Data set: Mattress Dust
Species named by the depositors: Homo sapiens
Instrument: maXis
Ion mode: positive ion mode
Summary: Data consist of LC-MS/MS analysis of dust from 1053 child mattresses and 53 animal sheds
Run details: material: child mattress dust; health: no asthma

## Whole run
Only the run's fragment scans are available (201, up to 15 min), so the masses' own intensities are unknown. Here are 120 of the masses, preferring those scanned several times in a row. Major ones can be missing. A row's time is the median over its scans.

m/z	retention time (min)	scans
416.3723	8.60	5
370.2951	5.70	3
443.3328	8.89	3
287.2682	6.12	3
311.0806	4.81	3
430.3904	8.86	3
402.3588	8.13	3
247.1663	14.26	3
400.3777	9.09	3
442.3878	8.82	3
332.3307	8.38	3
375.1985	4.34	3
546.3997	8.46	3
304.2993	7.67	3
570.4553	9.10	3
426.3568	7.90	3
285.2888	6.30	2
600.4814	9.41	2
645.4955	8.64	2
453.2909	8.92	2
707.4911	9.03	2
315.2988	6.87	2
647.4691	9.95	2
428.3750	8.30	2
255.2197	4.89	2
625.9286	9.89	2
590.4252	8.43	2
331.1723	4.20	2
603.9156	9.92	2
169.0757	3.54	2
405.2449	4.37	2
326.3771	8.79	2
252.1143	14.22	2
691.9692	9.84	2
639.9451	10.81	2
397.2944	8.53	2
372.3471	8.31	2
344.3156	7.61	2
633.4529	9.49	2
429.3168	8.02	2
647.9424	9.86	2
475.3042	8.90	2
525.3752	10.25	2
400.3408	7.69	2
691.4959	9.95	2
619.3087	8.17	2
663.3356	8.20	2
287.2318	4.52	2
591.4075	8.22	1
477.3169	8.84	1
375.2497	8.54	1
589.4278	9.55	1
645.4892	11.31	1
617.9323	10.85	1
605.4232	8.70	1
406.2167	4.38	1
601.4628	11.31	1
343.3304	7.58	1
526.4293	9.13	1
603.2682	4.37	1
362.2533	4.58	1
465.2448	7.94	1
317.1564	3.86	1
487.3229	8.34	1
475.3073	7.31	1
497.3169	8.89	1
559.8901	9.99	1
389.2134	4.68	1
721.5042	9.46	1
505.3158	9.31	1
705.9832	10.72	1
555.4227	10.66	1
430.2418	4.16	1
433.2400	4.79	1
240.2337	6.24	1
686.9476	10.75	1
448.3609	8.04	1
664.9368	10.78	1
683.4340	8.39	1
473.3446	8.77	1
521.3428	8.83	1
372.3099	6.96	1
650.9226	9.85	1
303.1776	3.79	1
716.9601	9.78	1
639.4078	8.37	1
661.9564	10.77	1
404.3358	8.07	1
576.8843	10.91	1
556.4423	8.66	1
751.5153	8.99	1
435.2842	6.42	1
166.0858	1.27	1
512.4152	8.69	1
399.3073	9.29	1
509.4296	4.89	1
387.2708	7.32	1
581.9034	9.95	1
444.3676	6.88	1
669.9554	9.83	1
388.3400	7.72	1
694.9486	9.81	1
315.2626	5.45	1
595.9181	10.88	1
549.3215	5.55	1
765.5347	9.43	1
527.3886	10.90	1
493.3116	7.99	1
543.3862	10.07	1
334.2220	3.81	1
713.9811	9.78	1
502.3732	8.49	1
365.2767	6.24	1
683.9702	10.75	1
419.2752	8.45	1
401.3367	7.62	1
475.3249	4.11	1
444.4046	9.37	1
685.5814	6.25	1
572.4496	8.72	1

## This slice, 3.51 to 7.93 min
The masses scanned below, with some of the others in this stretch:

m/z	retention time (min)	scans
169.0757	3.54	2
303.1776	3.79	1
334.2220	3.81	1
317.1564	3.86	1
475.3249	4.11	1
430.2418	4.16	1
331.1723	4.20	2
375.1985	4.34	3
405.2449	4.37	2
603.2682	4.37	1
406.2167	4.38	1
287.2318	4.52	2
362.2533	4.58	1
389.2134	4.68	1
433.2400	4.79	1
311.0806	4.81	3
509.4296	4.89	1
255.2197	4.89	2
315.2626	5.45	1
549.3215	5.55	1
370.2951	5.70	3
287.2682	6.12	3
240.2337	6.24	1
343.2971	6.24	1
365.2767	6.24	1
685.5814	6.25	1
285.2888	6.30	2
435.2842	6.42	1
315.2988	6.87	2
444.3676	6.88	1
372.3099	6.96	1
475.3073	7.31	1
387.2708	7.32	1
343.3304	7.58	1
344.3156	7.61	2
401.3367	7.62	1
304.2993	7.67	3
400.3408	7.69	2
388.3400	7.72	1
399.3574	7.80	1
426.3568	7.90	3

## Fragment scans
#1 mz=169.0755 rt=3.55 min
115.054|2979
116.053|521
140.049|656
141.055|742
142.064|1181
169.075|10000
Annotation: [M+H]+ of C11H8N2; best candidate, uncertain: Norharman, c1ccc2c(c1)[nH]c1cnccc12. Estimated probability 0.52.
Structure candidates for C11H8N2 [M+H]+, most likely first:
- Norharman, c1ccc2c(c1)[nH]c1cnccc12 (0.52)
- 5-Carboline, c1ccc2c(c1)[nH]c1ccncc12 (0.04)
- none of these (0.44)
Annotated peaks:
- 115.054 = C9H7+ (C2H2N2 lost)
- 140.049 = C10H6N+ (CH3N lost)
- 142.064 = C10H8N+ (HCN lost)
- 169.075 = C11H9N2+ (precursor)

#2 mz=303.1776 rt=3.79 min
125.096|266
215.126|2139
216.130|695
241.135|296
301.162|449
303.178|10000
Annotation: [M+H]+ of C15H26O6; best candidate, uncertain: Tributyrin (C4:0), CCCC(=O)OCC(COC(=O)CCC)OC(=O)CCC. A better scan would help confirm this. Estimated probability 0.50.
Structure candidates for C15H26O6 [M+H]+, most likely first:
- Tributyrin (C4:0), CCCC(=O)OCC(COC(=O)CCC)OC(=O)CCC (0.50)
- 2,3-bis(2-methylpropanoyloxy)propyl 2-methylpropanoate, CC(C)C(=O)OCC(COC(=O)C(C)C)OC(=O)C(C)C (0.12)
- none of these (0.38)
Annotated peaks:
- 125.096 = C8H13O+
- 215.126 = C11H19O4+ (C4H8O2 lost)
- 303.178 = C15H27O6+ (precursor)

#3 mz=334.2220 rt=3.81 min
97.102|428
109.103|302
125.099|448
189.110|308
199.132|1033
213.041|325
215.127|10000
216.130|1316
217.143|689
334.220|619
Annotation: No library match. Formula candidates: C16H32NO6+, score 0.61. Under C16H32NO6+: assigned ions: 217.143 C11H21O4+, 215.127 C11H19O4+, 199.132 C11H19O3+, 97.102 C7H13+.

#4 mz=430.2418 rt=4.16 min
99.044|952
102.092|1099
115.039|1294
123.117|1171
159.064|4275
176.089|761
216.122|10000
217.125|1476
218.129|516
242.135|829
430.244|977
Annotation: [M+H]+ of C21H35NO8, probably COC(=O)CCC(=O)OCCN1C(C)(C)CC(OC(=O)CCC(=O)OC)CC1(C)C. Estimated probability 0.78. Class: Carboxylic acids and derivatives.
Structure candidates for C21H35NO8 [M+H]+, most likely first:
- COC(=O)CCC(=O)OCCN1C(C)(C)CC(OC(=O)CCC(=O)OC)CC1(C)C (0.78)
- none of these (0.22)
Annotated peaks:
- 99.044 = C5H7O2+
- 102.092 = C5H12NO+
- 115.039 = C5H7O3+ (*C(=O)CCC(=O)OC)
- 123.117 = C9H15+
- 159.064 = C7H11O4+ (*CCOC(=O)CCC(=O)OC)
- 216.122 = C10H18NO4+
- 430.244 = C21H36NO8+ (precursor)

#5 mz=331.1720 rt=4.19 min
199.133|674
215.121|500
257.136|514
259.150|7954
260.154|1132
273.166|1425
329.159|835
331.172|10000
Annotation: Ion C14H28NaO7+, likely [M+Na]+ of C14H28O7; structure open. A better scan would help confirm this. Estimated probability 0.84.
Structure candidates for C14H28O7 [M+Na]+, most likely first:
- CCCOCCOCCOCCOCCOCCC(=O)O (0.13)
- 2-[2-[2-[2-(2-butoxyethoxy)ethoxy]ethoxy]ethoxy]acetic acid, CCCCOCCOCCOCCOCCOCC(=O)O (0.09)
- CC(CO)OCC(C)OCC(C)OCC(C)OCC(=O)O (0.03)
- none of these (0.75)
Annotated peaks:
- 199.133 = C11H19O3+
- 259.150 = C11H24NaO5+ (C3H4O2 lost)
- 331.172 = C14H28NaO7+ (precursor)

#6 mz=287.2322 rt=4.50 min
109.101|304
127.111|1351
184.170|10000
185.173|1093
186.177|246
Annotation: [M+H]+ of C15H30N2O3, probably carboxymethyl-dimethyl-[3-(octanoylamino)propyl]azanium, CCCCCCCC(=O)NCCC[N+](C)(C)CC(=O)[O-]. Estimated probability 0.82.
Structure candidates for C15H30N2O3 [M+H]+, most likely first:
- carboxymethyl-dimethyl-[3-(octanoylamino)propyl]azanium, CCCCCCCC(=O)NCCC[N+](C)(C)CC(=O)[O-] (0.82)
- none of these (0.18)
Annotated peaks:
- 127.111 = C8H15O+ (*C(=O)CCCCCCC)
- 184.170 = C11H22NO+ (*CCCNC(=O)CCCCCCC)

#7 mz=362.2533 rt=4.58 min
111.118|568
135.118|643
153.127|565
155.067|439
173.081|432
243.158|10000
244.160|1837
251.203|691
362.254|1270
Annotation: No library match. Formula candidates: C18H36NO6+, score 0.65. Under C18H36NO6+: fragments: 251.203 C16H27O2+, 243.158 C13H23O4+, 173.081 C8H13O4+, 153.127 C10H17O+, 135.118 C10H15+, 111.118 C8H15+.

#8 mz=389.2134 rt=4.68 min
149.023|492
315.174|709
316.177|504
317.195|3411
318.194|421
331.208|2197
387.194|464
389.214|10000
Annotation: Ion C17H34NaO8+, likely [M+Na]+ of C17H34O8; structure open. A better scan would help confirm this. Estimated probability 0.88.
Structure candidates for C17H34O8 [M+Na]+, most likely first:
- CC(O)COC(C)COC(C)COC(C)COC(C)COCC(=O)O (in silico) (0.08)
- CC(CO)OCC(C)OCC(C)OCC(C)OCC(C)OCC(=O)O (in silico) (0.06)
- none of these (0.86)
Annotated peaks:
- 149.023 = C8H5O3+
- 315.174 = C14H28NaO6+ (C3H6O2 lost)
- 389.214 = C17H34NaO8+ (precursor)

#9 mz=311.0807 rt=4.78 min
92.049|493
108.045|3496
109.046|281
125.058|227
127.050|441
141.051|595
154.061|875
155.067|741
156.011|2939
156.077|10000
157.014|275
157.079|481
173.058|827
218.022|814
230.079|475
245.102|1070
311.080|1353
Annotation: [M+H]+ of C12H14N4O4S, probably Sulfadimethoxine, COc1cc(NS(=O)(=O)c2ccc(N)cc2)nc(OC)n1. Estimated probability 0.78. Class: Benzene and substituted derivatives.
Structure candidates for C12H14N4O4S [M+H]+, most likely first:
- Sulfadimethoxine, COc1cc(NS(=O)(=O)c2ccc(N)cc2)nc(OC)n1 (0.78)
- sulphamoprine, COc1cc(OC)nc(NS(=O)(=O)c2ccc(N)cc2)n1 (0.09)
- Sulfadoxine, COc1ncnc(NS(=O)(=O)c2ccc(N)cc2)c1OC (0.05)
- none of these (0.08)
Annotated peaks:
- 92.049 = C6H6N+ (*c1ccc(N)cc1)
- 108.045 = C6H6NO+
- 127.050 = C5H7N2O2+
- 154.061 = C6H8N3O2+ (*Nc1cc(OC)nc(OC)n1)
- 156.011 = C6H6NO2S+ (*S(=O)(=O)c1ccc(N)cc1)
- 156.077 = C6H10N3O2+ (*Nc1cc(OC)nc(OC)n1)
- 245.102 = C12H13N4O2+ (H2O2S lost)
- 311.080 = C12H15N4O4S+ (precursor)

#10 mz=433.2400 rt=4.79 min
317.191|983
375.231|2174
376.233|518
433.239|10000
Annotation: Ion C19H38NaO9+, likely [M+Na]+ of C19H38O9; structure open. A better scan would help confirm this. Estimated probability 0.89.
Structure candidates for C19H38O9 [M+Na]+, most likely first:
- CCCCOCCOCCOCCOCCOCCOCCOCCC(=O)O (0.16)
- none of these (0.84)
Annotated peaks:
- 317.191 = C14H30NaO6+
- 375.231 = C17H36NaO7+ (C2H2O2 lost)
- 433.239 = C19H38NaO9+ (precursor)

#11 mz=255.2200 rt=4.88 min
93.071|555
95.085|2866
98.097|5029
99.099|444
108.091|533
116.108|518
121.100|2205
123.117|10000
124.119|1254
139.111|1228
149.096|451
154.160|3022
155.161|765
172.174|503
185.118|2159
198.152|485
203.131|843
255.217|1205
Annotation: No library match. No confident formula. By mass alone: 154.160 C10H20N+, 98.097 C6H12N+.

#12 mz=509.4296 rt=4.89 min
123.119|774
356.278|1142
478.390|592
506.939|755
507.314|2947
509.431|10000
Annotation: Ion formula probably C30H57N2O4+.

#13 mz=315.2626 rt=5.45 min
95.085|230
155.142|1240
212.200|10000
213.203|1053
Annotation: [M+H]+ of C17H34N2O3; best candidate, uncertain: 2-[3-(decanoylamino)propyl-dimethylazaniumyl]acetate, CCCCCCCCCC(=O)NCCC[N+](C)(C)CC(=O)[O-]. Estimated probability 0.54.
Structure candidates for C17H34N2O3 [M+H]+, most likely first:
- 2-[3-(decanoylamino)propyl-dimethylazaniumyl]acetate, CCCCCCCCCC(=O)NCCC[N+](C)(C)CC(=O)[O-] (0.54)
- none of these (0.46)
Annotated peaks:
- 155.142 = C10H19O+
- 212.200 = C13H26NO+

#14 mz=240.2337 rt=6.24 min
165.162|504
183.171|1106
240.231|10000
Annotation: Ion formula probably C15H30NO+. A better scan would help confirm this.

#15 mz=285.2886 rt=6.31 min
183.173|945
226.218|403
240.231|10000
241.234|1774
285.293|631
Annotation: Likely N-[3-(Dimethylamino)propyl]dodecanamide, CCCCCCCCCCCC(=O)NCCCN(C)C or a close isomer (C17H36N2O, [M+H]+). Estimated probability 0.90. Class: Fatty Acyls.
Annotated peaks:
- 183.173 = C12H23O+
- 226.218 = C14H28NO+ (C3H9N lost)
- 240.231 = C15H30NO+ (C2H7N lost)
- 285.293 = C17H37N2O+ (precursor)

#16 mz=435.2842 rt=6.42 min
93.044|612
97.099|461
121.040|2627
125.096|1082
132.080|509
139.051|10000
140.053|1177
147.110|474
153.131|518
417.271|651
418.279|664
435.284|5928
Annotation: Ion C24H39N2O5+, likely [M+H]+ of C24H38N2O5; structure open. Estimated probability 0.82.
Structure candidates for C24H38N2O5 [M+H]+, most likely first:
- O=C(O)CCCCCCCCCCCCCCCCC(=O)Nc1ncccc1C(=O)O (in silico) (0.11)
- none of these (0.89)
Annotated peaks:
- 93.044 = C5H5N2+
- 121.040 = C6H5N2O+
- 125.096 = C8H13O+
- 132.080 = C9H10N+
- 139.051 = C6H7N2O2+
- 417.271 = C24H37N2O4+ (H2O lost)
- 435.284 = C24H39N2O5+ (precursor)

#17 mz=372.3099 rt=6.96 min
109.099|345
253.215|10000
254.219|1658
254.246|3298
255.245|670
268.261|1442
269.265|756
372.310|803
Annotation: Ion formula probably C21H42NO4+. Estimated probability 0.64.
Structure candidates for C21H42NO4 [M]+, most likely first:
- CCCCCCCCCCCC(CC(=O)OCC[N+](C)(C)C)OC(C)=O (in silico) (0.11)
- none of these (0.89)
Annotated peaks:
- 253.215 = C16H29O2+
- 254.246 = C16H32NO+
- 268.261 = C17H34NO+
- 372.310 = C21H42NO4+ (precursor)

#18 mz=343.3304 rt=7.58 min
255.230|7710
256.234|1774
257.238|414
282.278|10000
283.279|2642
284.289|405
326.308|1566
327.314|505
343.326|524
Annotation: Ion C20H43N2O2+, likely [M+H]+ of C20H42N2O2; structure open. Estimated probability 0.96.
Annotated peaks:
- 255.230 = C16H31O2+ (C4H12N2 lost)
- 282.278 = C18H36NO+ (C2H7NO lost)
- 326.308 = C20H40NO2+ (NH3 lost)

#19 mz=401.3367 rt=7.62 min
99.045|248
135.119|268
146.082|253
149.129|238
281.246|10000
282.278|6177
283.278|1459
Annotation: Ion formula probably C22H45N2O4+. Estimated probability 0.72.
Structure candidates for C22H44N2O4 [M+H]+, most likely first:
- CCCCCCCCCCCCCCCC(=O)NCCN(CCO)CC(=O)O (0.46)
- none of these (0.54)
Annotated peaks:
- 281.246 = C18H33O2+
- 282.278 = C18H36NO+

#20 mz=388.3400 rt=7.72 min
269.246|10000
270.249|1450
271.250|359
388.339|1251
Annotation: Ion C22H46NO4+, likely [M]+ of C22H46NO4; structure open. Estimated probability 0.73.
Structure candidates for C22H46NO4 [M]+, most likely first:
- CCCCCCCCCCCCCCC(=O)OCC[N+](C)(CCO)CCO (in silico) (0.14)
- CCCCCCCCCCCCCC(=O)OCCC[N+](C)(CCO)CCO (in silico) (0.03)
- none of these (0.83)
Annotated peaks:
- 269.246 = C17H33O2+
- 388.339 = C22H46NO4+ (precursor)

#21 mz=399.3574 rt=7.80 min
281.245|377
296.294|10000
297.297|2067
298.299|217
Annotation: Likely pendecamaine, CCCCCCCCCCCCCCCC(=O)NCCC[N+](C)(C)CC(=O)[O-] or a close isomer (C23H46N2O3, [M+H]+). Estimated probability 0.80. Class: Carboxylic acids and derivatives.
Annotated peaks:
- 296.294 = C19H38NO+

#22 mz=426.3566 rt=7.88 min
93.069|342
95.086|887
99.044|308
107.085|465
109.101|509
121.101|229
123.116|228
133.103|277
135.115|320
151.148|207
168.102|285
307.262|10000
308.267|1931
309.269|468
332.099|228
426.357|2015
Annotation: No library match. Formula candidates: C25H48NO4+, score 0.81. Top candidate: [M+H]+ of C25H47NO4. Under C25H48NO4+: peaks explained: 307.262 C20H35O2+, 109.101 C8H13+, 107.085 C8H11+, 95.086 C7H11+.

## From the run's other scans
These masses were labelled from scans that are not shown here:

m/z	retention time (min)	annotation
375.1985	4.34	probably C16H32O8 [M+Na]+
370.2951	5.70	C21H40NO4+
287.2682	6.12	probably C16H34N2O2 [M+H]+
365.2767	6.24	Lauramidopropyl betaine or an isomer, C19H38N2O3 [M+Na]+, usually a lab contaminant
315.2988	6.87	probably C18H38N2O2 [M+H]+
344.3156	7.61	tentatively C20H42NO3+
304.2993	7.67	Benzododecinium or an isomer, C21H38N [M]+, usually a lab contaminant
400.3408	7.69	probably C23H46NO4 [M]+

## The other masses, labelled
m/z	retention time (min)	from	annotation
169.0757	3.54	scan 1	tentatively Norharman, C11H8N2 [M+H]+
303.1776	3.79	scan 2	tentatively Tributyrin (C4:0), C15H26O6 [M+H]+
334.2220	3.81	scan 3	unlabelled
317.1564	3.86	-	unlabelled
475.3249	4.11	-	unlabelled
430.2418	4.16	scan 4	likely COC(=O)CCC(=O)OCCN1C(C)(C)CC(OC(=O)CCC(=O)OC)CC1(C)C, C21H35NO8 [M+H]+, usually a lab contaminant
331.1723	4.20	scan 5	probably C14H28O7 [M+Na]+
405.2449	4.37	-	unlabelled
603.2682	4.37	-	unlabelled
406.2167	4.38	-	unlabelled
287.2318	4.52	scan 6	likely carboxymethyl-dimethyl-[3-(octanoylamino)propyl]azanium, C15H30N2O3 [M+H]+, usually a lab contaminant
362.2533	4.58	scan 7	unlabelled
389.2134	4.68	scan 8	probably C17H34O8 [M+Na]+
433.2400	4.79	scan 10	probably C19H38O9 [M+Na]+
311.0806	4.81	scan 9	likely Sulfadimethoxine, C12H14N4O4S [M+H]+, often an added standard
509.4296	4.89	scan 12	tentatively C30H57N2O4+
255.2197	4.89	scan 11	unlabelled
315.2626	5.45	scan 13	tentatively 2-[3-(decanoylamino)propyl-dimethylazaniumyl]acetate, C17H34N2O3 [M+H]+, usually a lab contaminant
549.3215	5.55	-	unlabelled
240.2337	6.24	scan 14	tentatively C15H30NO+
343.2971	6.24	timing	probably [M+H]+ of the molecule that gives 365.2767 (Lauramidopropyl betaine or an isomer), usually a lab contaminant
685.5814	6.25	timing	probably [2M+H]+ of the molecule that gives 365.2767 (Lauramidopropyl betaine or an isomer), usually a lab contaminant
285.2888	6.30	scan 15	likely N-[3-(Dimethylamino)propyl]dodecanamide or an isomer, C17H36N2O [M+H]+, usually a lab contaminant
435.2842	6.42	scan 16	probably C24H38N2O5 [M+H]+
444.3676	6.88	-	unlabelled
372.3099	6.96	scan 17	tentatively C21H42NO4+
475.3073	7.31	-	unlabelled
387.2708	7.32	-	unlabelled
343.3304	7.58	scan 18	probably C20H42N2O2 [M+H]+
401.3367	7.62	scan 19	tentatively C22H45N2O4+
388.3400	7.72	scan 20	probably C22H46NO4 [M]+
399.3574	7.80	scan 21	likely pendecamaine or an isomer, C23H46N2O3 [M+H]+, usually a lab contaminant
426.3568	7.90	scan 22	unlabelled

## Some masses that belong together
- At 6.24 min, 3 masses probably come from one molecule, Lauramidopropyl betaine or an isomer (C19H38N2O3), usually a lab contaminant: 365.2767 [M+Na]+, 343.2971 [M+H]+ and 685.5814 [2M+H]+.